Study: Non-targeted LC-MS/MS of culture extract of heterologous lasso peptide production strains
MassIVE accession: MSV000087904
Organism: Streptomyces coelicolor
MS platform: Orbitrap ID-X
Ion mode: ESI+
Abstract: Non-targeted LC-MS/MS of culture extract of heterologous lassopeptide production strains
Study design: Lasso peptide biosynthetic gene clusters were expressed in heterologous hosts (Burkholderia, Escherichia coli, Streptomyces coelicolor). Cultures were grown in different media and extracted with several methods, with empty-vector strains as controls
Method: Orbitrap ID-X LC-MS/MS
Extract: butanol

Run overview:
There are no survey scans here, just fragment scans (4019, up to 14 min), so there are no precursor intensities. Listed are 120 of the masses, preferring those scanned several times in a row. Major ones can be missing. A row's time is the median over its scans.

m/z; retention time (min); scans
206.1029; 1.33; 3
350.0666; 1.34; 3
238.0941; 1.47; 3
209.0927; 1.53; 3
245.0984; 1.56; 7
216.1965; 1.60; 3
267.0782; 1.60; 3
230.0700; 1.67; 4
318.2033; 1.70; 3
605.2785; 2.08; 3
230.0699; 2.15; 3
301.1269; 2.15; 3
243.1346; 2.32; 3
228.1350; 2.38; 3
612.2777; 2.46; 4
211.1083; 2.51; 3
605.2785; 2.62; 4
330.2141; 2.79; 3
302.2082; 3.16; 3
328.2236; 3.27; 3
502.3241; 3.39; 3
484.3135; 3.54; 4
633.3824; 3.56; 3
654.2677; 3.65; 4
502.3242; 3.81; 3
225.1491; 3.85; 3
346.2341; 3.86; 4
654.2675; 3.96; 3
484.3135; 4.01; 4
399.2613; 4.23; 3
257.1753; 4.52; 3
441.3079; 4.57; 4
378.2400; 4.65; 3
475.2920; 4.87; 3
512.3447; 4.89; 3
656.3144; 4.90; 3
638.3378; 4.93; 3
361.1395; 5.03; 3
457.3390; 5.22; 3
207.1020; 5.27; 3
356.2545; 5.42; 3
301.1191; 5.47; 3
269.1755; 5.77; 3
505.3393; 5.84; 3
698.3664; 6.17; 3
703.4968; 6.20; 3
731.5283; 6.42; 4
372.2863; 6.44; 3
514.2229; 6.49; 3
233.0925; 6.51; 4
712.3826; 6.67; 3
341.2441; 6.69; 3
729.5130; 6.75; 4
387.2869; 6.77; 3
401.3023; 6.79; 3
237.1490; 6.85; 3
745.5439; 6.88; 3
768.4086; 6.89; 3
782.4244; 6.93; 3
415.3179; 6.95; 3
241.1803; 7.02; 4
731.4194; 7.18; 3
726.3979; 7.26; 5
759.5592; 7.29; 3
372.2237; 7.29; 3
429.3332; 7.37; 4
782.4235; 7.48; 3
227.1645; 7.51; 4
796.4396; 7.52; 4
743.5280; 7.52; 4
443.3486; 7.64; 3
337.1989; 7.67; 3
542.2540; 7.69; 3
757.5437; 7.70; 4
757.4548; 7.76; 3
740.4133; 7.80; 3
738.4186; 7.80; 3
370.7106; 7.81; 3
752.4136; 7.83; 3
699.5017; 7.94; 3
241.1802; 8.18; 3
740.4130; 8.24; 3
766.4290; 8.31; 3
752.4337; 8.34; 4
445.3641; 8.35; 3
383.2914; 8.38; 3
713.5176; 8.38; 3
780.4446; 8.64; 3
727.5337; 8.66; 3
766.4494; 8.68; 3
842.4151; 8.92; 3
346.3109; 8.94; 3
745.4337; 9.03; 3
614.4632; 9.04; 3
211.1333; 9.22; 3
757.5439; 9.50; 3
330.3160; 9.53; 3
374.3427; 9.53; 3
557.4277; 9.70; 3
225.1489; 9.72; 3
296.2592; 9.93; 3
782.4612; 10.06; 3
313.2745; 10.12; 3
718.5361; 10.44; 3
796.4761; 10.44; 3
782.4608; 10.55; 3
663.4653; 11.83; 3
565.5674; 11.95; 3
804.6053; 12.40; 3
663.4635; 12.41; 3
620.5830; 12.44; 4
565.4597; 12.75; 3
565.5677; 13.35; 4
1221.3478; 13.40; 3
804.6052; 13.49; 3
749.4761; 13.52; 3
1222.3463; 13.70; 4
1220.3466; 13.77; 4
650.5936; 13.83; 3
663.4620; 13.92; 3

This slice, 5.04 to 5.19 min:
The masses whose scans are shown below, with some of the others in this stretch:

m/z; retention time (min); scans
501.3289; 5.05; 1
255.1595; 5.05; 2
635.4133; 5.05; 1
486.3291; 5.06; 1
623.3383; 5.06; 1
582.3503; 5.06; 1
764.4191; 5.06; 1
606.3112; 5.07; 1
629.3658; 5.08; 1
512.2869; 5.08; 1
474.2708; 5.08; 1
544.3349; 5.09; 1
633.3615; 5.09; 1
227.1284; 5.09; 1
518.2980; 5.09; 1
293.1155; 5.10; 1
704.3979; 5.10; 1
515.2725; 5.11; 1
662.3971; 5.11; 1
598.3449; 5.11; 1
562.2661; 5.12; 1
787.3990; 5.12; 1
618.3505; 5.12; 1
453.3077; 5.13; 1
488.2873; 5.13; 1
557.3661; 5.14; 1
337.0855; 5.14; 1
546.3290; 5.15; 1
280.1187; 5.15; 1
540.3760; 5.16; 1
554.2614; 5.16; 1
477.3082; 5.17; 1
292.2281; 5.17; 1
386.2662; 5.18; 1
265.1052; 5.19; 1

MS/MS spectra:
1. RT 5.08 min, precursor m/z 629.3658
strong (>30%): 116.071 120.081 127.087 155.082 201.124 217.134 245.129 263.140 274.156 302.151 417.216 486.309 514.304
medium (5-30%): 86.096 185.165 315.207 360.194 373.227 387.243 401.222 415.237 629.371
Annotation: Tentative composition C32H49N6O7+. Estimated probability 0.58.
Fragment ions: 629.371 C32H49N6O7+ (precursor); 486.309 C26H40N5O4+; 417.216 C23H31NO6+•; 415.237 C24H33NO5+•; 387.243 C26H31N2O+; 373.227 C25H29N2O+; 315.207 C19H27N2O2+; 302.151 C18H22O4+•; 263.140 C14H19N2O3+; 245.129 C14H17N2O2+; 217.134 C13H17N2O+; 201.124 C9H17N2O3+; 185.165 C10H21N2O+; 155.082 C7H11N2O2+; 127.087 C6H11N2O+; 120.081 C8H10N+; 116.071 C5H10NO2+; 86.096 C5H12N+

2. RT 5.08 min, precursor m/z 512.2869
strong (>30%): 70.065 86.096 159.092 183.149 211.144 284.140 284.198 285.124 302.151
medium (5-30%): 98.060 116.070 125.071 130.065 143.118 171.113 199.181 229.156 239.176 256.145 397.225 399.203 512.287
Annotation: Small ions: 171.113 C8H15N2O2+, 159.092 C10H11N2+, 143.118 C7H15N2O+, 130.065 C9H8N+, 125.071 C6H9N2O+, 116.070 C5H10NO2+, 98.060 C5H8NO+, 86.096 C5H12N+, 70.065 C4H8N+. Often a marker: 159.092 (tryptophan immonium), 86.096 (leucine or isoleucine immonium), 70.065 (proline immonium); isomers are possible.

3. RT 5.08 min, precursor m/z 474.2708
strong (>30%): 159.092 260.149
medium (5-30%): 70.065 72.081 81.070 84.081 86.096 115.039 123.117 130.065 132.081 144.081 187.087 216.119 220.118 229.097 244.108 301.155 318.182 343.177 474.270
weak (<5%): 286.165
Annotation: Likely formula C23H39NO9 ([M+H]+, ion C23H40NO9+). A better scan would help confirm this. Estimated probability 0.86.
Fragment ions: 474.270 C23H40NO9+ (precursor); 286.165 C14H24NO5+; 260.149 C12H22NO5+; 220.118 C9H18NO5+; 144.081 C10H10N+; 132.081 C9H10N+; 130.065 C9H8N+; 123.117 C9H15+; 115.039 C5H7O3+; 86.096 C5H12N+; 84.081 C5H10N+; 81.070 C6H9+; 72.081 C4H10N+; 70.065 C4H8N+
Candidates for C23H39NO9 [M+H]+, with the chance of each: COC(=O)CCC(=O)OCCOCCN1C(C)(C)CC(OC(=O)CCC(=O)OC)CC1(C)C (in silico): 18%; not listed: 82%

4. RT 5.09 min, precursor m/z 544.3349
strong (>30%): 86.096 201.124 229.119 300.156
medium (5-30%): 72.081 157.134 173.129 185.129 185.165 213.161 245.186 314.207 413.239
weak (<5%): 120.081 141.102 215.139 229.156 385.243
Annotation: Likely formula C25H45N5O8 ([M+H]+, ion C25H46N5O8+). Estimated probability 0.98.
Fragment ions: 413.239 C19H33N4O6+; 314.207 C15H28N3O4+; 300.156 C13H22N3O5+; 245.186 C12H25N2O3+; 229.156 C11H21N2O3+; 229.119 C10H17N2O4+; 215.139 C10H19N2O3+; 213.161 C11H21N2O2+; 201.124 C9H17N2O3+; 185.165 C10H21N2O+; 185.129 C9H17N2O2+; 173.129 C8H17N2O2+; 157.134 C8H17N2O+; 120.081 C8H10N+; 86.096 C5H12N+; 72.081 C4H10N+

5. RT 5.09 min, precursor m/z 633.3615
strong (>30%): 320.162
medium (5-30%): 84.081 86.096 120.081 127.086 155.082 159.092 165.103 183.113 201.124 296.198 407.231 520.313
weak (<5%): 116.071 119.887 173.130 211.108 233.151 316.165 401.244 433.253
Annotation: Likely formula C31H48N6O8 ([M+H]+, ion C31H49N6O8+). A better scan would help confirm this. Estimated probability 0.79.
Fragment ions: 520.313 C26H42N5O6+; 401.244 C23H33N2O4+; 233.151 C11H17N6+; 211.108 C10H15N2O3+; 201.124 C9H17N2O3+; 183.113 C9H15N2O2+; 165.103 C9H13N2O+; 159.092 C10H11N2+; 155.082 C7H11N2O2+; 127.086 C6H11N2O+; 120.081 C8H10N+; 116.071 C5H10NO2+; 86.096 C5H12N+; 84.081 C5H10N+

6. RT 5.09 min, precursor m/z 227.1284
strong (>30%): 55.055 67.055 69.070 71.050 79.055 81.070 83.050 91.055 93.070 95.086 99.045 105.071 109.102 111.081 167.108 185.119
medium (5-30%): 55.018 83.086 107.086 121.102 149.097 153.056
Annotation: Likely formula C12H18O4 ([M+H]+, ion C12H19O4+). Estimated probability 0.75.
Fragment ions: 121.102 C9H13+; 111.081 C7H11O+; 109.102 C8H13+; 107.086 C8H11+; 105.071 C8H9+; 99.045 C5H7O2+; 95.086 C7H11+; 93.070 C7H9+; 91.055 C7H7+; 83.086 C6H11+; 83.050 C5H7O+; 81.070 C6H9+; 79.055 C6H7+; 71.050 C4H7O+; 69.070 C5H9+; 67.055 C5H7+; 55.055 C4H7+; 55.018 C3H3O+

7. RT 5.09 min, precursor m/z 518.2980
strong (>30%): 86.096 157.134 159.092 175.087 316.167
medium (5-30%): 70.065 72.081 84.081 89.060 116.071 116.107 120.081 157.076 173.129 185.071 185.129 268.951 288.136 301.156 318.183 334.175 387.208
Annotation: Likely formula C26H39N5O6 ([M+H]+, ion C26H40N5O6+). A better scan would help confirm this. Estimated probability 0.82.
Fragment ions: 387.208 C25H27N2O2+; 334.175 C17H24N3O4+; 316.167 C19H24O4+•; 301.156 C17H21N2O3+; 185.129 C9H17N2O2+; 185.071 C11H9N2O+; 175.087 C10H11N2O+; 173.129 C8H17N2O2+; 159.092 C10H11N2+; 157.134 C8H17N2O+; 157.076 C10H9N2+; 120.081 C8H10N+; 116.107 C6H14NO+; 116.071 C5H10NO2+; 86.096 C5H12N+; 84.081 C5H10N+; 72.081 C4H10N+; 70.065 C4H8N+
Candidates for C26H39N5O6 [M+H]+, with the chance of each: CCC(C)C(NC(=O)C(N)C(C)O)C(=O)NC(Cc1c[nH]c2ccccc12)C(=O)NC(C(=O)O)C(C)C (in silico): 7%; CC(C)CC(NC(=O)C(N)C(C)O)C(=O)NC(Cc1c[nH]c2ccccc12)C(=O)NC(C(=O)O)C(C)C (in silico): 4%; not listed: 89%

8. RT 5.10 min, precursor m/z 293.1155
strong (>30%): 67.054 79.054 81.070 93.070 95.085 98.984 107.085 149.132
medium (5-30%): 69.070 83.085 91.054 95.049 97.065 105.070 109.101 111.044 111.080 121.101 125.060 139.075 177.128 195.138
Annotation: Likely formula C14H22O4 ([M+K]+, ion C14H22KO4+). Another ion of the same compound would help confirm this. Estimated probability 0.73.
Fragment ions: 195.138 C12H19O2+ (C2H3KO2 lost); 177.128 C12H17O+; 149.132 C11H17+; 139.075 C8H11O2+; 125.060 C7H9O2+; 121.101 C9H13+; 111.080 C7H11O+; 111.044 C6H7O2+; 109.101 C8H13+; 107.085 C8H11+; 105.070 C8H9+; 98.984 C2H4KO2+; 97.065 C6H9O+; 95.085 C7H11+; 95.049 C6H7O+; 93.070 C7H9+; 91.054 C7H7+; 83.085 C6H11+; 81.070 C6H9+; 79.054 C6H7+; 69.070 C5H9+; 67.054 C5H7+

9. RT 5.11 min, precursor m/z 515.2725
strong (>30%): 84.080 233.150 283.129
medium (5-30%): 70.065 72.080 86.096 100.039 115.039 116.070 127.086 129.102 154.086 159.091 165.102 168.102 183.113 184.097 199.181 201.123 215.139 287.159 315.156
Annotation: Likely formula C23H38N4O9 ([M+H]+, ion C23H39N4O9+). Estimated probability 0.78.
Fragment ions: 315.156 C14H23N2O6+; 283.129 C13H19N2O5+; 233.150 C10H21N2O4+; 215.139 C10H19N2O3+; 201.123 C9H17N2O3+; 199.181 C11H23N2O+; 184.097 C9H14NO3+; 183.113 C9H15N2O2+; 168.102 C9H14NO2+; 165.102 C9H13N2O+; 159.091 C10H11N2+; 154.086 C8H12NO2+; 129.102 C6H13N2O+; 127.086 C6H11N2O+; 116.070 C5H10NO2+; 115.039 C5H7O3+; 100.039 C4H6NO2+; 86.096 C5H12N+; 84.080 C5H10N+; 72.080 C4H10N+; 70.065 C4H8N+

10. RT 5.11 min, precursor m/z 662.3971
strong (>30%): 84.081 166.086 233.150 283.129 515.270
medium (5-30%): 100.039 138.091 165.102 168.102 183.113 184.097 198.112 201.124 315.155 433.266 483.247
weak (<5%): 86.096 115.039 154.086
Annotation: Small ions: 165.102 C9H13N2O+, 138.091 C8H12NO+, 100.039 C4H6NO2+, 84.081 C5H10N+. Often a marker: 84.081 (lysine or pipecolate immonium); isomers are possible.

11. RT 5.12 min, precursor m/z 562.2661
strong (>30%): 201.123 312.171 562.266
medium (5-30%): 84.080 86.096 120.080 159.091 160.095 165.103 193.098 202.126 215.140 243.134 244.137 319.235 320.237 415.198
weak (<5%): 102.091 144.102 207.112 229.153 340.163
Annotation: Likely formula C30H35N5O6 ([M+H]+, ion C30H36N5O6+). Estimated probability 0.86. Likely class: Carboxylic acids and derivatives. A better scan would help confirm this.
Fragment ions: 562.266 C30H36N5O6+ (precursor); 415.198 C21H27N4O5+; 320.237 C23H30N+; 312.171 C18H22N3O2+; 243.134 C11H19N2O4+; 215.140 C10H19N2O3+; 201.123 C9H17N2O3+; 193.098 C10H13N2O2+; 165.103 C9H13N2O+; 159.091 C10H11N2+; 120.080 C8H10N+; 102.091 C5H12NO+; 86.096 C5H12N+; 84.080 C5H10N+

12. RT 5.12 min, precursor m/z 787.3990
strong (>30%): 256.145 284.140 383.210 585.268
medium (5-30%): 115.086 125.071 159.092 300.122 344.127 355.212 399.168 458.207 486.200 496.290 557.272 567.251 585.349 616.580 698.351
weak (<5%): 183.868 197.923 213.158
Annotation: Small ions: 159.092 C10H11N2+, 125.071 C6H9N2O+, 115.086 C5H11N2O+.

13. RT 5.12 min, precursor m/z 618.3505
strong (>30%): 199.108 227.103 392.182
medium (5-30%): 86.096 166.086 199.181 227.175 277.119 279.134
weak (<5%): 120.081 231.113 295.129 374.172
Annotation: Small ions: 86.096 C5H12N+.

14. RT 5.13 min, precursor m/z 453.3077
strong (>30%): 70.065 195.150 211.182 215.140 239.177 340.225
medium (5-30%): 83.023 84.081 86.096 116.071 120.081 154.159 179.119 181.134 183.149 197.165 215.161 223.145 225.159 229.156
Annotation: Likely formula C23H40N4O5 ([M+H]+, ion C23H41N4O5+). Estimated probability 0.92.
Fragment ions: 225.159 C12H21N2O2+; 223.145 C12H19N2O2+; 215.140 C10H19N2O3+; 197.165 C11H21N2O+; 195.150 C11H19N2O+; 183.149 C10H19N2O+; 181.134 C10H17N2O+; 179.119 C10H15N2O+; 154.159 C10H20N+; 120.081 C8H10N+; 116.071 C5H10NO2+; 86.096 C5H12N+; 84.081 C5H10N+; 83.023 C3H3N2O+; 70.065 C4H8N+

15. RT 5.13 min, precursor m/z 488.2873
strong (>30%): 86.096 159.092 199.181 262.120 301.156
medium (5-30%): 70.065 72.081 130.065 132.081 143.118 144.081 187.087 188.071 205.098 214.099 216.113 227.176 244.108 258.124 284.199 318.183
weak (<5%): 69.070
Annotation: Likely formula C25H37N5O5 ([M+H]+, ion C25H38N5O5+). Estimated probability 0.82. Likely class: Polypeptides.
Fragment ions: 318.183 C19H26O4+•; 262.120 C13H16N3O3+; 258.124 C14H16N3O2+; 244.108 C13H14N3O2+; 227.176 C12H23N2O2+; 216.113 C12H14N3O+; 205.098 C11H13N2O2+; 199.181 C11H23N2O+; 188.071 C11H10NO2+; 187.087 C11H11N2O+; 159.092 C10H11N2+; 144.081 C10H10N+; 143.118 C7H15N2O+; 132.081 C9H10N+; 130.065 C9H8N+; 86.096 C5H12N+; 72.081 C4H10N+; 70.065 C4H8N+; 69.070 C5H9+

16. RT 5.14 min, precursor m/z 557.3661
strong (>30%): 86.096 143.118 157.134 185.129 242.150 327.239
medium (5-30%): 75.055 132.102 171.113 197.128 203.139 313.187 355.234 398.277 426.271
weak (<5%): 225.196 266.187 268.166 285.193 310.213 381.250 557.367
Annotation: Likely formula C26H48N6O7 ([M+H]+, ion C26H49N6O7+). Estimated probability 0.95.
Fragment ions: 557.367 C26H49N6O7+ (precursor); 426.271 C20H36N5O5+; 398.277 C19H36N5O4+; 355.234 C17H31N4O4+; 327.239 C16H31N4O3+; 313.187 C14H25N4O4+; 310.213 C16H28N3O3+; 285.193 C13H25N4O3+; 242.150 C11H20N3O3+; 203.139 C9H19N2O3+; 197.128 C10H17N2O2+; 185.129 C9H17N2O2+; 171.113 C8H15N2O2+; 157.134 C8H17N2O+; 143.118 C7H15N2O+; 132.102 C6H14NO2+; 86.096 C5H12N+; 75.055 C2H7N2O+

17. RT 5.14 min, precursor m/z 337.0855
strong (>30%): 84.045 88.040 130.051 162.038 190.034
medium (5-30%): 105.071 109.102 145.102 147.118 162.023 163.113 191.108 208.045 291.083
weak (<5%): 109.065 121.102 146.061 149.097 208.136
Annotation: Small ions: 109.102 C8H13+, 105.071 C8H9+, 88.040 C3H6NO2+, 84.045 C4H6NO+. Often a marker: 84.045 (glutamate or glutamine fragment); isomers are possible.

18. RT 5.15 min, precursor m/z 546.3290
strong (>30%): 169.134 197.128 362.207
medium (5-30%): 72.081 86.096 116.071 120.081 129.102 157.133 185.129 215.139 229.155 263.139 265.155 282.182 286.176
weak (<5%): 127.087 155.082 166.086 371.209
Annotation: Tentative composition C28H44N5O6+. Estimated probability 0.86.
Fragment ions: 371.209 C20H27N4O3+; 362.207 C19H28N3O4+; 286.176 C13H24N3O4+; 282.182 C14H24N3O3+; 265.155 C14H21N2O3+; 263.139 C14H19N2O3+; 229.155 C11H21N2O3+; 215.139 C10H19N2O3+; 197.128 C10H17N2O2+; 185.129 C9H17N2O2+; 169.134 C9H17N2O+; 157.133 C8H17N2O+; 129.102 C6H13N2O+; 120.081 C8H10N+; 116.071 C5H10NO2+; 86.096 C5H12N+; 72.081 C4H10N+
Candidates for C28H43N5O6 [M+H]+, with the chance of each: CC(C)CC1NC(=O)CN(C)C(=O)C(CCCN)NC(=O)C(C(C)C)OC(=O)C(Cc2ccccc2)NC1=O (in silico): 7%; CCC1CN(C(=O)CCOC)CC(=O)NC(C)C(=O)NC(CC(C)C)C(=O)NC(Cc2ccccc2)C(=O)N1: 6%; CCC(C)C(NC(=O)C(Cc1ccccc1)NC(=O)C(C)N)C(=O)N1CCCC1C(=O)NC(C(=O)O)C(C)C: 3%; not listed: 84%

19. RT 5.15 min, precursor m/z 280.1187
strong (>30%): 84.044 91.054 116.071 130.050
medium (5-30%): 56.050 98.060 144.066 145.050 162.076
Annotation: Likely formula C14H17NO5 ([M+H]+, ion C14H18NO5+). Estimated probability 0.98. Likely class: Carboxylic acids and derivatives.
Fragment ions: 162.076 C6H12NO4+; 145.050 C6H9O4+; 144.066 C6H10NO3+; 130.050 C5H8NO3+; 116.071 C5H10NO2+; 98.060 C5H8NO+; 91.054 C7H7+; 84.044 C4H6NO+; 56.050 C3H6N+
Candidates for C14H17NO5 [M+H]+, with the chance of each: 5-methoxy-5-oxo-2-[(2-phenylacetyl)amino]pentanoic acid, COC(=O)CCC(NC(=O)Cc1ccccc1)C(=O)O: 10%; 2-[(2-phenylacetyl)amino]hexanedioic acid, O=C(O)CCCC(NC(=O)Cc1ccccc1)C(=O)O: 6%; not listed: 84%

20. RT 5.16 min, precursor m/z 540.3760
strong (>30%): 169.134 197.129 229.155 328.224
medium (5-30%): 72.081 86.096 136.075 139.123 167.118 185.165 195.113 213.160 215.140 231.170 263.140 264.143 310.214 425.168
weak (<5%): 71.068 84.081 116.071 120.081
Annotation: Tentative composition C27H50N5O6+. Estimated probability 0.58.
Fragment ions: 310.214 C16H28N3O3+; 263.140 C14H19N2O3+; 231.170 C11H23N2O3+; 229.155 C11H21N2O3+; 213.160 C11H21N2O2+; 197.129 C10H17N2O2+; 195.113 C10H15N2O2+; 185.165 C10H21N2O+; 169.134 C9H17N2O+; 167.118 C9H15N2O+; 139.123 C8H15N2+; 136.075 C8H10NO+; 120.081 C8H10N+; 116.071 C5H10NO2+; 86.096 C5H12N+; 72.081 C4H10N+
Candidates for C27H49N5O6 [M+H]+, with the chance of each: CCC(C)C(NC(=O)C(CC(C)C)NC(=O)C(N)C(C)C)C(=O)NC(C(=O)N1CCCC1C(=O)O)C(C)C: 6%; CCC(C)C(NC(=O)C(NC(=O)C1CCCN1)C(C)C)C(=O)NC(C(=O)NC(C(=O)O)C(C)C)C(C)CC (in silico): 5%; not listed: 89%

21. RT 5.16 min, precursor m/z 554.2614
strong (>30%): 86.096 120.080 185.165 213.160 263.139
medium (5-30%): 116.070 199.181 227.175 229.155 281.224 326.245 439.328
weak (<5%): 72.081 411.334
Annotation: Small ions: 120.080 C8H10N+, 116.070 C5H10NO2+, 86.096 C5H12N+. Often a marker: 120.080 (phenylalanine immonium), 86.096 (leucine or isoleucine immonium); isomers are possible.

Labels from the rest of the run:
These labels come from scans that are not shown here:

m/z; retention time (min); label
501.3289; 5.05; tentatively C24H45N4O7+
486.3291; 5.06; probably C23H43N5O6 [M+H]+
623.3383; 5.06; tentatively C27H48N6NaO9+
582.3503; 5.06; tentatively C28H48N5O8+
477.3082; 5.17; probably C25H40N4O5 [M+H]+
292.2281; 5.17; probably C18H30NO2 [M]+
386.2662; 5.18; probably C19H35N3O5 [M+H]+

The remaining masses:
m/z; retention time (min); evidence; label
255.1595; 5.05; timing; probably [M+H]+ of the molecule that gives 293.1155 (C14H22O4)
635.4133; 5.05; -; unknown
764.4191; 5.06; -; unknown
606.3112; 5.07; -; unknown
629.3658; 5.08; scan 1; tentatively C32H49N6O7+
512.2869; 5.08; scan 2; unknown
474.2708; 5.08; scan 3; probably C23H39NO9 [M+H]+
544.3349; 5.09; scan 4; probably C25H45N5O8 [M+H]+
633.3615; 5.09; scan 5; probably C31H48N6O8 [M+H]+
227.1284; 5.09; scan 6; probably C12H18O4 [M+H]+
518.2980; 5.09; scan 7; probably C26H39N5O6 [M+H]+
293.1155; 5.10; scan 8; probably C14H22O4 [M+K]+
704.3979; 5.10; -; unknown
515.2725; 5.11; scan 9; probably C23H38N4O9 [M+H]+
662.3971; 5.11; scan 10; unknown
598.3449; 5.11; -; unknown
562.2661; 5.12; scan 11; probably C30H35N5O6 [M+H]+
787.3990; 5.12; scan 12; unknown
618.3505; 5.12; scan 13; unknown
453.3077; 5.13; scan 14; probably C23H40N4O5 [M+H]+
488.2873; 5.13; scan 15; probably C25H37N5O5 [M+H]+
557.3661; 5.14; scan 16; probably C26H48N6O7 [M+H]+
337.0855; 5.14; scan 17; unknown
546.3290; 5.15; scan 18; tentatively C28H44N5O6+
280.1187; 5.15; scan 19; probably C14H17NO5 [M+H]+
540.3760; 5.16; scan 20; tentatively C27H50N5O6+
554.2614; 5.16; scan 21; unknown
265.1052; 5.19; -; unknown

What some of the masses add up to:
- At 5.10 min, 2 masses probably come from one molecule, C14H22O4: 293.1155 [M+K]+ and 255.1595 [M+H]+.